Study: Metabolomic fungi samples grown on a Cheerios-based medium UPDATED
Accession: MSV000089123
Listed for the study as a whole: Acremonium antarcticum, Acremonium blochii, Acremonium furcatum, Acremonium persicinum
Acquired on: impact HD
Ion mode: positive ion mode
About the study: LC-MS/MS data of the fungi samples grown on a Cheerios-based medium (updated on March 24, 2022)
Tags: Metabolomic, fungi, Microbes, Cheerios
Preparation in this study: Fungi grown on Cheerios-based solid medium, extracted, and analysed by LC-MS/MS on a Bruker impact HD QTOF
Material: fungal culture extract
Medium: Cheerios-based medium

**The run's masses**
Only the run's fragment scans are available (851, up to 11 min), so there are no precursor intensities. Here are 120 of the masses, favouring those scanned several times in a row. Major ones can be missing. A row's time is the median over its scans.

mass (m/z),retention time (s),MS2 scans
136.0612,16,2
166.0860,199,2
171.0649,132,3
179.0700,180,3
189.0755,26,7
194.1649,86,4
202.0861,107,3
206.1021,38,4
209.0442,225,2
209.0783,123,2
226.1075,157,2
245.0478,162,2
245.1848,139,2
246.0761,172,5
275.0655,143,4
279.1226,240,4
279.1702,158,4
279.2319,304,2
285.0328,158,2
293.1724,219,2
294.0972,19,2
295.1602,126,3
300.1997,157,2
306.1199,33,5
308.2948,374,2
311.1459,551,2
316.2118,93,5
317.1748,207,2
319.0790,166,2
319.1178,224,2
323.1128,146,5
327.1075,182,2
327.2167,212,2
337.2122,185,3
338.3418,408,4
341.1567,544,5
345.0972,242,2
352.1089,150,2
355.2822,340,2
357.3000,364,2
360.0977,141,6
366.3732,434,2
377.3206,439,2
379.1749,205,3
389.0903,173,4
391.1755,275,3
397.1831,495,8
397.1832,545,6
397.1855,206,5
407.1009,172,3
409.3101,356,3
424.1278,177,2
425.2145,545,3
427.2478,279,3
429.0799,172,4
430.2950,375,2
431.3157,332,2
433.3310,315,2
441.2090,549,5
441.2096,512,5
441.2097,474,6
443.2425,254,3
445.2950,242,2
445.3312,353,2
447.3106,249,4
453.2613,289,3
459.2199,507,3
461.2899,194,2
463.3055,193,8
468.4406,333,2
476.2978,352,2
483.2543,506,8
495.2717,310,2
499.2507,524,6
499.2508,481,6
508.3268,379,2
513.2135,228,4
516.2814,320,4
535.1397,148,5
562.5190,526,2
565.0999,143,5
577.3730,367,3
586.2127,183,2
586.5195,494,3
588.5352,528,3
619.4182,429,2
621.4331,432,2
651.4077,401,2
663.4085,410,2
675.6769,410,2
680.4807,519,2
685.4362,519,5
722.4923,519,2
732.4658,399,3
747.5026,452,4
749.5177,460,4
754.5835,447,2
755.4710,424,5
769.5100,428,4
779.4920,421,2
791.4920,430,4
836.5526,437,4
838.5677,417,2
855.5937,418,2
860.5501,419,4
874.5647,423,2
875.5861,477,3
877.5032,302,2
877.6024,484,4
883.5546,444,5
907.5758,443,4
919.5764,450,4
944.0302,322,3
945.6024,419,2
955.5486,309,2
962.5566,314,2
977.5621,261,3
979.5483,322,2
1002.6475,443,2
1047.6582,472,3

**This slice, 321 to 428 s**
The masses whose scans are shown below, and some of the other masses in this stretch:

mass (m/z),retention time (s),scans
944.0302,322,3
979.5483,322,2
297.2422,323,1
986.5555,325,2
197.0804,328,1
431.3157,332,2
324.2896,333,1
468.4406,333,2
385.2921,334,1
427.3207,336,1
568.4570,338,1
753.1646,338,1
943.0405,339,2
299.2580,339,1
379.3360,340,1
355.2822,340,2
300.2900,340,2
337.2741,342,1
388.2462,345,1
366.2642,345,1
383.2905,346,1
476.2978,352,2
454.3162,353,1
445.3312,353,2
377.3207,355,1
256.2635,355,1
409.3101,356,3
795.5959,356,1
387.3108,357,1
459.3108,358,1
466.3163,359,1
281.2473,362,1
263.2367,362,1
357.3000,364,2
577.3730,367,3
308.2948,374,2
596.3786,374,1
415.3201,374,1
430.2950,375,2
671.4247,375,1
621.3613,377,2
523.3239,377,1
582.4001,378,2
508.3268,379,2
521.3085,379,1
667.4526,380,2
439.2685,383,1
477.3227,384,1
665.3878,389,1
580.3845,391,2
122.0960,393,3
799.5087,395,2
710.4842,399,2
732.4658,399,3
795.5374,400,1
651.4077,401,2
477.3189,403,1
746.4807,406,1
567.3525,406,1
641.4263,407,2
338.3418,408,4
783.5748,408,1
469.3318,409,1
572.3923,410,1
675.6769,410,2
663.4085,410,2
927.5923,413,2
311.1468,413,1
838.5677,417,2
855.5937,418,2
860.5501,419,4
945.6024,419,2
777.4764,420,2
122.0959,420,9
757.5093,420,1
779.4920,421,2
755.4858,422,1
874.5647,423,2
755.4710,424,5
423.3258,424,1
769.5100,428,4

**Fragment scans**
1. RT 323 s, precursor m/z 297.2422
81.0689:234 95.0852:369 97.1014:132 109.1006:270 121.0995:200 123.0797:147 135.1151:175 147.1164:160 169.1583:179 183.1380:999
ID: Ion formula C18H33O3+; adduct and structure open. (p = 1.00).
Assigned peaks: 81.0689 C6H9+ | 95.0852 C7H11+ | 97.1014 C7H13+ | 109.1006 C8H13+ | 147.1164 C11H15+ | 169.1583 C11H21O+ | 183.1380 C11H19O2+

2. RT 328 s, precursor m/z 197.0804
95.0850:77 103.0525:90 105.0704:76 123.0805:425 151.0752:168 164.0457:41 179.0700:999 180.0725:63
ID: Likely formula C10H12O4 ([M+H]+, ion C10H13O4+). (p = 0.89).
Assigned peaks: 95.0850 C7H11+ | 105.0704 C8H9+ | 151.0752 C9H11O2+ | 179.0700 C10H11O3+

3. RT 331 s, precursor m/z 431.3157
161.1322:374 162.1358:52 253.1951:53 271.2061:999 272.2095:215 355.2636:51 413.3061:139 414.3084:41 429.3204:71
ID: Ion formula C27H43O4+; adduct and structure open. (p = 0.99). Class: Steroids and steroid derivatives.
Assigned peaks: 161.1322 C12H17+ | 253.1951 C19H25+ | 271.2061 C19H27O+ | 355.2636 C24H35O2+ | 413.3061 C27H41O3+

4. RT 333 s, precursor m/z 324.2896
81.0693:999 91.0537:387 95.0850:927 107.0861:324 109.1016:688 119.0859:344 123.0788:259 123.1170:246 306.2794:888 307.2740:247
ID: Ion formula C20H38NO2+; adduct and structure open. (p = 1.00).
Assigned peaks: 81.0693 C6H9+ | 91.0537 C7H7+ | 95.0850 C7H11+ | 107.0861 C8H11+ | 109.1016 C8H13+ | 119.0859 C9H11+ | 123.1170 C9H15+ | 306.2794 C20H36NO+

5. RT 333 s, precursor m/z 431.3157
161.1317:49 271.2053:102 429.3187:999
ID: Likely formula C27H42O4 ([M+H]+, ion C27H43O4+). Some main peaks are unassigned, so the spectrum may be mixed.

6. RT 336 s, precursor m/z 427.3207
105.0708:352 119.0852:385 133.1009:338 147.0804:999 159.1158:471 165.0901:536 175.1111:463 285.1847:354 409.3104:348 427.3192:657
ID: Ion formula C28H43O3+; adduct and structure open. (p = 1.00).
Assigned peaks: 119.0852 C9H11+ | 133.1009 C10H13+ | 147.0804 C10H11O+ | 159.1158 C12H15+ | 165.0901 C10H13O2+ | 175.1111 C12H15O+ | 285.1847 C19H25O2+ | 409.3104 C28H41O2+ | 427.3192 C28H43O3+ (precursor)

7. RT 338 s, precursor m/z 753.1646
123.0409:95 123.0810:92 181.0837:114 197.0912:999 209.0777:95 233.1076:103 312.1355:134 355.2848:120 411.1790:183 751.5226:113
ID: Formula: undetermined. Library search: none.

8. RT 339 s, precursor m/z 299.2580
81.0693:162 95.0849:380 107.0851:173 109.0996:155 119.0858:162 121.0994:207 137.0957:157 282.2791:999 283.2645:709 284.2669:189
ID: Ion formula C18H35O3+; adduct and structure open.

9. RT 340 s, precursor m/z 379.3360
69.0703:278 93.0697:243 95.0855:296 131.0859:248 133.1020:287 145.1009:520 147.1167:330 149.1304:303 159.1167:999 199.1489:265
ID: Ion formula C28H43+; adduct and structure open. (p = 0.92). Class: Steroids and steroid derivatives.
Assigned peaks: 69.0703 C5H9+ | 93.0697 C7H9+ | 95.0855 C7H11+ | 131.0859 C10H11+ | 145.1009 C11H13+ | 147.1167 C11H15+ | 159.1167 C12H15+

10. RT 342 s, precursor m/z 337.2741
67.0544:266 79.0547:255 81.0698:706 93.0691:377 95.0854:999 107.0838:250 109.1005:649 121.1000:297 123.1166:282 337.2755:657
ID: Formula candidates: C21H37O3+ 0.83. If C21H37O3+: peaks explained: 123.1166 C9H15+, 121.1000 C9H13+, 109.1005 C8H13+, 95.0854 C7H11+, 93.0691 C7H9+, 81.0698 C6H9+, 79.0547 C6H7+, 67.0544 C5H7+. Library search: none.

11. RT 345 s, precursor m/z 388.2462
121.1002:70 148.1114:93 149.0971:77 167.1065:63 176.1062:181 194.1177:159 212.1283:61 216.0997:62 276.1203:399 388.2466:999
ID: Ion formula C21H35NNaO4+; adduct and structure open. This ion alone may not settle the call. (p = 0.96).
Assigned peaks: 121.1002 C9H13+ | 148.1114 C10H14N+ | 167.1065 C10H15O2+ | 176.1062 C11H14NO+ | 194.1177 C11H16NO2+ | 212.1283 C11H18NO3+ | 216.0997 C11H15NNaO2+ | 276.1203 C13H19NNaO4+ | 388.2466 C21H35NNaO4+ (precursor)

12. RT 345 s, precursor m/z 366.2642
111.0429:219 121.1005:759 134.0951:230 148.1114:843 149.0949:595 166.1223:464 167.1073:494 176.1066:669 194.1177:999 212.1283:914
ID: Ion formula C21H36NO4+; adduct and structure open. (p = 0.98).
Assigned peaks: 111.0429 C6H7O2+ | 121.1005 C9H13+ | 148.1114 C10H14N+ | 149.0949 C10H13O+ | 166.1223 C10H16NO+ | 176.1066 C11H14NO+ | 194.1177 C11H16NO2+ | 212.1283 C11H18NO3+

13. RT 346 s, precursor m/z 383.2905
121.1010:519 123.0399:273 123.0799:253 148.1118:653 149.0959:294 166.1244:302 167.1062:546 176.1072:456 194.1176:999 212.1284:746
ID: Likely formula C21H35NO4 ([M+NH4]+, ion C21H39N2O4+). (p = 0.92).
Assigned peaks: 121.1010 C9H13+ | 123.0399 C2H7N2O4+ | 148.1118 C10H14N+ | 149.0959 C10H13O+ | 167.1062 C10H15O2+ | 176.1072 C11H14NO+ | 194.1176 C11H16NO2+ | 212.1284 C11H18NO3+

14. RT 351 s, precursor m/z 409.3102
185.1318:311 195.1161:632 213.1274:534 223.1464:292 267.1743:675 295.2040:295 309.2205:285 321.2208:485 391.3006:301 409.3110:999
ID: Ion formula C28H41O2+; adduct and structure open. (p = 1.00).
Assigned peaks: 185.1318 C14H17+ | 195.1161 C15H15+ | 213.1274 C15H17O+ | 223.1464 C17H19+ | 267.1743 C19H23O+ | 295.2040 C21H27O+ | 309.2205 C22H29O+ | 321.2208 C23H29O+ | 391.3006 C28H39O+ | 409.3110 C28H41O2+ (precursor)

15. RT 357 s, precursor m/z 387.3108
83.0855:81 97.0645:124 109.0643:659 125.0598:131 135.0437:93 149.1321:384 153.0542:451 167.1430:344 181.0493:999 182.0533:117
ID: By mass alone: 167.1430 C11H19O+, 149.1321 C11H17+, 125.0598 C7H9O2+, 83.0855 C6H11+. Formula: undetermined. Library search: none.

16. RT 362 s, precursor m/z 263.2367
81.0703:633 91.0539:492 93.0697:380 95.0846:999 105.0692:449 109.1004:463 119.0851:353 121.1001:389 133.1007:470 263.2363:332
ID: Ion formula C18H31O+; adduct and structure open. (p = 1.00). Class: Fatty Acyls.
Assigned peaks: 81.0703 C6H9+ | 91.0539 C7H7+ | 93.0697 C7H9+ | 95.0846 C7H11+ | 105.0692 C8H9+ | 109.1004 C8H13+ | 119.0851 C9H11+ | 121.1001 C9H13+ | 133.1007 C10H13+ | 263.2363 C18H31O+ (precursor)

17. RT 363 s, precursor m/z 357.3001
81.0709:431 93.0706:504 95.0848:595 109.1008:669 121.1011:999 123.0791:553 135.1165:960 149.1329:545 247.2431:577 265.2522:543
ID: C21H40O4, [M+H]+: MG 18:1 or an isomer (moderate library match).
Assigned peaks: 95.0848 C7H11+ | 109.1008 C8H13+ | 121.1011 C9H13+ | 135.1165 C10H15+ | 149.1329 C11H17+ | 265.2522 C18H33O+

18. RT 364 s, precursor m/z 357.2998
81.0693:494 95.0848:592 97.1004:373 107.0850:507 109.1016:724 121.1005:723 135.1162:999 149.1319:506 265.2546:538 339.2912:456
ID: C21H40O4, [M+H]+: MG 18:1 or an isomer (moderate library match).
Assigned peaks: 81.0693 C6H9+ | 95.0848 C7H11+ | 97.1004 C7H13+ | 107.0850 C8H11+ | 109.1016 C8H13+ | 121.1005 C9H13+ | 135.1162 C10H15+ | 149.1319 C11H17+

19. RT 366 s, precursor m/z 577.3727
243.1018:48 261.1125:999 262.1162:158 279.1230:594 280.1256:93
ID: Tentative composition C33H53O8+. (p = 0.65).
Assigned peaks: 243.1018 C15H15O3+ | 261.1125 C15H17O4+ | 279.1230 C15H19O5+

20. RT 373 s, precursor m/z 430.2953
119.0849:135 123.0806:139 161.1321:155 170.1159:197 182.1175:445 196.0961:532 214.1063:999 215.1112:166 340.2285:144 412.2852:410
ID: Level 3: C26H39NO4 | [M+H]+ | CCC(C)c1c(O)c(C(=O)C2C3C(C)CC(C)CC3C=CC2C2(C)OC2C)c(O)n1C or isomer.
Assigned peaks: 119.0849 C9H11+ | 161.1321 C12H17+ | 182.1175 C10H16NO2+ | 196.0961 C10H14NO3+ | 214.1063 C10H16NO4+ | 412.2852 C26H38NO3+

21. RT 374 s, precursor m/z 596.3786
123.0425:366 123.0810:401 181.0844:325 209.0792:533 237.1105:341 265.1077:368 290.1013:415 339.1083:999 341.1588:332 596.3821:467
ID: Formula: undetermined. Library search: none.

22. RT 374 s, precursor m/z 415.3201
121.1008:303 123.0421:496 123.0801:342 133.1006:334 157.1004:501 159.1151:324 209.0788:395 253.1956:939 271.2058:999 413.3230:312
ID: Likely formula C27H42O3 ([M+H]+, ion C27H43O3+). (p = 0.96).
Assigned peaks: 121.1008 C9H13+ | 133.1006 C10H13+ | 157.1004 C12H13+ | 253.1956 C19H25+ | 271.2058 C19H27O+
Structure candidates for C27H42O3 [M+H]+, most likely first: diosgenin, CC1CCC2(OC1)OC1CC3C4CC=C5CC(O)CCC5(C)C4CCC3(C)C1C2C (0.20) | Pseudodiosgenin, CC1=C(CCC(C)CO)OC2CC3C4CC=C5CC(O)CCC5(C)C4CCC3(C)C12 (0.05) | CC1CCC2(OC1)OC1CC3C4CC(O)C5CC=CCC5(C)C4CCC3(C)C1C2C (0.04) | other (0.71)

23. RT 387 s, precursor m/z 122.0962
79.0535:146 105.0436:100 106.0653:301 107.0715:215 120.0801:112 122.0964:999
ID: Likely formula C8H11N ([M+H]+, ion C8H12N+). (p = 0.99).
Assigned peaks: 79.0535 C6H7+ | 106.0653 C7H8N+ | 122.0964 C8H12N+ (precursor)
Structure candidates for C8H11N [M+H]+, most likely first: 2,4,6-Trimethylpyridine, Cc1cc(C)nc(C)c1 (0.38) | 2,3,6-trimethylpyridine, Cc1ccc(C)c(C)n1 (0.04) | other (0.58)

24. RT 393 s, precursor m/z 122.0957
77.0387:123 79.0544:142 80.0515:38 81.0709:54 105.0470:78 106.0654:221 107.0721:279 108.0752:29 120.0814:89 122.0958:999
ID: Likely formula C8H11N ([M+H]+, ion C8H12N+). (p = 0.89).
Assigned peaks: 77.0387 C6H5+ | 79.0544 C6H7+ | 106.0654 C7H8N+ | 107.0721 C7H9N+• | 122.0958 C8H12N+ (precursor)
Structure candidates for C8H11N [M+H]+, most likely first: 2,4,6-Trimethylpyridine, Cc1cc(C)nc(C)c1 (0.21) | 3,5-Xylidine, Cc1cc(C)cc(N)c1 (0.04) | 2,3-Xylidine, Cc1cccc(N)c1C (0.03) | 2,4-Dimethylaniline, Cc1ccc(N)c(C)c1 (0.03) | other (0.69)

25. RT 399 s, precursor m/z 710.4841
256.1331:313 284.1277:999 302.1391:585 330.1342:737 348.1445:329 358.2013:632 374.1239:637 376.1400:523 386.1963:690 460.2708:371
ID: Formula candidates: C39H68NO10+ 0.71. If C39H68NO10+: peaks explained: 386.1963 C22H28NO5+, 376.1400 C19H22NO7+, 374.1239 C19H20NO7+, 358.2013 C21H28NO4+, 348.1445 C18H22NO6+, 330.1342 C18H20NO5+, 302.1391 C17H20NO4+, 284.1277 C17H18NO3+, 256.1331 C16H18NO2+. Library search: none.

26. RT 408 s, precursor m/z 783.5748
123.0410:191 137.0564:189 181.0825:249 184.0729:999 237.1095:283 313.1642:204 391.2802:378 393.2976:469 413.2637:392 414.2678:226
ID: Formula: undetermined. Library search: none.

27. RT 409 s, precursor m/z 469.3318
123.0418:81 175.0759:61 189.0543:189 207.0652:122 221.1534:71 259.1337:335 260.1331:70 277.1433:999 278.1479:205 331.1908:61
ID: Tentative composition C30H45O4+. (p = 0.83). Class: Prenol lipids.
Assigned peaks: 175.0759 C11H11O2+ | 189.0543 C11H9O3+ | 207.0652 C11H11O4+ | 221.1534 C14H21O2+ | 277.1433 C16H21O4+ | 331.1908 C20H27O4+

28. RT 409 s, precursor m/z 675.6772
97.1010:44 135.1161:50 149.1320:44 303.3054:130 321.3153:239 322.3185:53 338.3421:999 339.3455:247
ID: Ion formula C44H87N2O2+; adduct and structure open. (p = 0.99). Class: Fatty Acyls.
Assigned peaks: 97.1010 C7H13+ | 135.1161 C10H15+ | 149.1320 C11H17+ | 303.3054 C22H39+ | 321.3153 C22H41O+ | 338.3421 C22H44NO+

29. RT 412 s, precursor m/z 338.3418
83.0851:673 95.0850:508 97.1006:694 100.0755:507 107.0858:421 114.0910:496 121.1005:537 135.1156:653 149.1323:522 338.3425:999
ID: Ion formula C22H44NO+; adduct and structure open. (p = 1.00). Class: Fatty Acyls.
Assigned peaks: 83.0851 C6H11+ | 95.0850 C7H11+ | 97.1006 C7H13+ | 100.0755 C5H10NO+ | 107.0858 C8H11+ | 114.0910 C6H12NO+ | 121.1005 C9H13+ | 135.1156 C10H15+ | 149.1323 C11H17+ | 338.3425 C22H44NO+ (precursor)

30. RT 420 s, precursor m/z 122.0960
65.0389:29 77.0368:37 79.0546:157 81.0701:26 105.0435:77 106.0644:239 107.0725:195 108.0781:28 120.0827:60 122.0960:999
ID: Likely formula C8H11N ([M+H]+, ion C8H12N+). (p = 1.00). Class: Pyridines and derivatives.
Assigned peaks: 65.0389 C5H5+ | 79.0546 C6H7+ | 81.0701 C6H9+ | 106.0644 C7H8N+ | 107.0725 C7H9N+• | 122.0960 C8H12N+ (precursor)
Structure candidates for C8H11N [M+H]+, most likely first: 2,4,6-Trimethylpyridine, Cc1cc(C)nc(C)c1 (0.38) | 2,3,6-trimethylpyridine, Cc1ccc(C)c(C)n1 (0.04) | other (0.58)

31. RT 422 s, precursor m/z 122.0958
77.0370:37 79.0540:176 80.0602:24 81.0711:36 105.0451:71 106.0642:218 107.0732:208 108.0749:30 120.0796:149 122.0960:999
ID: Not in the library, but it fragments like 3,5-Dimethylpyridine (Cc1cncc(C)c1) offset by +14.0157 = +CH2. (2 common, 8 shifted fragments) Ion C8H12N+, neutral C8H11N. Probably one more CH2 (methylated form or homolog); the site is not known. Treat the relationship as a lead only.
Assigned peaks: 79.0540 C6H7+ | 106.0642 C7H8N+ | 107.0732 C7H9N+• | 122.0960 C8H12N+ (precursor)

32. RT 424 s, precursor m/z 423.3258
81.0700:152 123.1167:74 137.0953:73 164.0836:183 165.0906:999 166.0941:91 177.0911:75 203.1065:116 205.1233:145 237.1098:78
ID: Tentative composition C29H43O2+. (p = 0.69). Class: Prenol lipids.
Assigned peaks: 81.0700 C6H9+ | 123.1167 C9H15+ | 137.0953 C9H13O+ | 164.0836 C10H12O2+• | 165.0906 C10H13O2+ | 177.0911 C11H13O2+ | 203.1065 C13H15O2+
Structure candidates, most likely first: Vatiquinone, CC(C)=CCCC(C)=CCCC(C)=CCCC(C)(O)CCC1=C(C)C(=O)C(C)=C(C)C1=O as [M+H-H2O]+ (0.07) | CC(C=CC1C(C)CCCC1(C)C)=CC=CC1(C)CCc2c(C)c(O)c(C)c(C)c2O1 as [M+H]+ (0.06) | CC(C)=CCCC(C)=CCCC(C)=CC=CC1(C)CCc2c(C)c(O)c(C)c(C)c2O1 as [M+H]+ (in silico) (0.04) | other (0.83)

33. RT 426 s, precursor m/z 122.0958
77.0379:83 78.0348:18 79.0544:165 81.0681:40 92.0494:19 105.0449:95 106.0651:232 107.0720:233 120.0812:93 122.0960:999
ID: Ion formula C8H12N+; adduct and structure open. (p = 0.92).
Assigned peaks: 77.0379 C6H5+ | 79.0544 C6H7+ | 92.0494 C6H6N+ | 106.0651 C7H8N+ | 107.0720 C7H9N+• | 122.0960 C8H12N+ (precursor)

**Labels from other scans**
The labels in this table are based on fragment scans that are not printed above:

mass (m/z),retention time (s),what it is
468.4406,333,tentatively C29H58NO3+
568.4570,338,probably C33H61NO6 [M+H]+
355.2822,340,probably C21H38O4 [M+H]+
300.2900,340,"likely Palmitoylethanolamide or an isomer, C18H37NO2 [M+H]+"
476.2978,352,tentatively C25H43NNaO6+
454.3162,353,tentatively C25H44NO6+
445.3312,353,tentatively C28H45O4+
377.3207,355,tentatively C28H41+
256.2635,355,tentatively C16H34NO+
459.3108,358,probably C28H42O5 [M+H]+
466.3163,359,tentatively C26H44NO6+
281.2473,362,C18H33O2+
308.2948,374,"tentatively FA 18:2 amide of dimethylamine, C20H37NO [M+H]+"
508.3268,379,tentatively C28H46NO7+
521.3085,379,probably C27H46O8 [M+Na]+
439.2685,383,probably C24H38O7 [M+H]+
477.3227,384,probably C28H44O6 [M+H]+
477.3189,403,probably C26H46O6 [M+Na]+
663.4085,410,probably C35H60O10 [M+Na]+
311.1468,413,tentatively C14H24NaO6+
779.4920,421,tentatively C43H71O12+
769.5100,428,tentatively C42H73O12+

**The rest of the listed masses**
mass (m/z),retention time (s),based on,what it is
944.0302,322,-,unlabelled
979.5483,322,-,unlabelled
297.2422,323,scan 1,C18H33O3+
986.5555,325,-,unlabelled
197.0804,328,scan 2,probably C10H12O4 [M+H]+
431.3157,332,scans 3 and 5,probably C27H42O4 [M+H]+ (the spectrum may be mixed)
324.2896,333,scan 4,C20H38NO2+
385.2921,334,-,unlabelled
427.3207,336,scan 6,C28H43O3+
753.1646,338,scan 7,unlabelled
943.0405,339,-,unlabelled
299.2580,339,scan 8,probably C18H35O3+
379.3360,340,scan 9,C28H43+
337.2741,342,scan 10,unlabelled
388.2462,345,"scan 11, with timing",probably [M+Na]+ of the molecule that gives 383.2905 (C21H35NO4)
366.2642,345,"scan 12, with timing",probably [M+H]+ of the molecule that gives 383.2905 (C21H35NO4)
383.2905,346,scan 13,probably C21H35NO4 [M+NH4]+
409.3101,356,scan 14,C28H41O2+
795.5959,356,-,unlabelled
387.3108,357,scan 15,unlabelled
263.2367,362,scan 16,C18H31O+
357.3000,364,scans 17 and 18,"tentatively MG 18:1 or an isomer, C21H40O4 [M+H]+"
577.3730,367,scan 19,tentatively C33H53O8+
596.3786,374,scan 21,unlabelled
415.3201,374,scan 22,probably C27H42O3 [M+H]+
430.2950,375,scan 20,"tentatively CCC(C)c1c(O)c(C(=O)C2C3C(C)CC(C)CC3C=CC2C2(C)OC2C)c(O)n1C or an isomer, C26H39NO4 [M+H]+"
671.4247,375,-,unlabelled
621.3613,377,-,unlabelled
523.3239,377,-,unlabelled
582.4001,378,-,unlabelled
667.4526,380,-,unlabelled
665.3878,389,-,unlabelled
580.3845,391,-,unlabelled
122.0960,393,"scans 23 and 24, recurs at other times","probably C8H11N [M+H]+ (perhaps background, or a peak's tail)"
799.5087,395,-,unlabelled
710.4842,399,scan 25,unlabelled
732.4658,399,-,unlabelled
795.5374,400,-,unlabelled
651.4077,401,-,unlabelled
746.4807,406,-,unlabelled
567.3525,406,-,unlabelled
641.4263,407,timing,probably [M+H]+ of the molecule that gives 663.4085 (C35H60O10)
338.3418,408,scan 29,C22H44NO+
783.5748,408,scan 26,unlabelled
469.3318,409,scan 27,tentatively C30H45O4+
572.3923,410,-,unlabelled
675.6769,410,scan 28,C44H87N2O2+
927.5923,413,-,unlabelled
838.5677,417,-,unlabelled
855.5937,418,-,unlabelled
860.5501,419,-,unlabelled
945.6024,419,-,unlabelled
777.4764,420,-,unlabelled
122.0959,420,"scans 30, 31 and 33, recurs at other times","probably C8H11N [M+H]+ (perhaps background, or a peak's tail)"
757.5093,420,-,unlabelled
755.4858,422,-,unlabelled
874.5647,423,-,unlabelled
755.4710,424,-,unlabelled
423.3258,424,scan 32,tentatively C29H43O2+

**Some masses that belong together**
- At 346 s, 3 masses probably come from one molecule, C21H35NO4: 383.2905 [M+NH4]+, 366.2642 [M+H]+ and 388.2462 [M+Na]+.
- At 410 s, 2 masses probably come from one molecule, C35H60O10: 663.4085 [M+Na]+ and 641.4263 [M+H]+.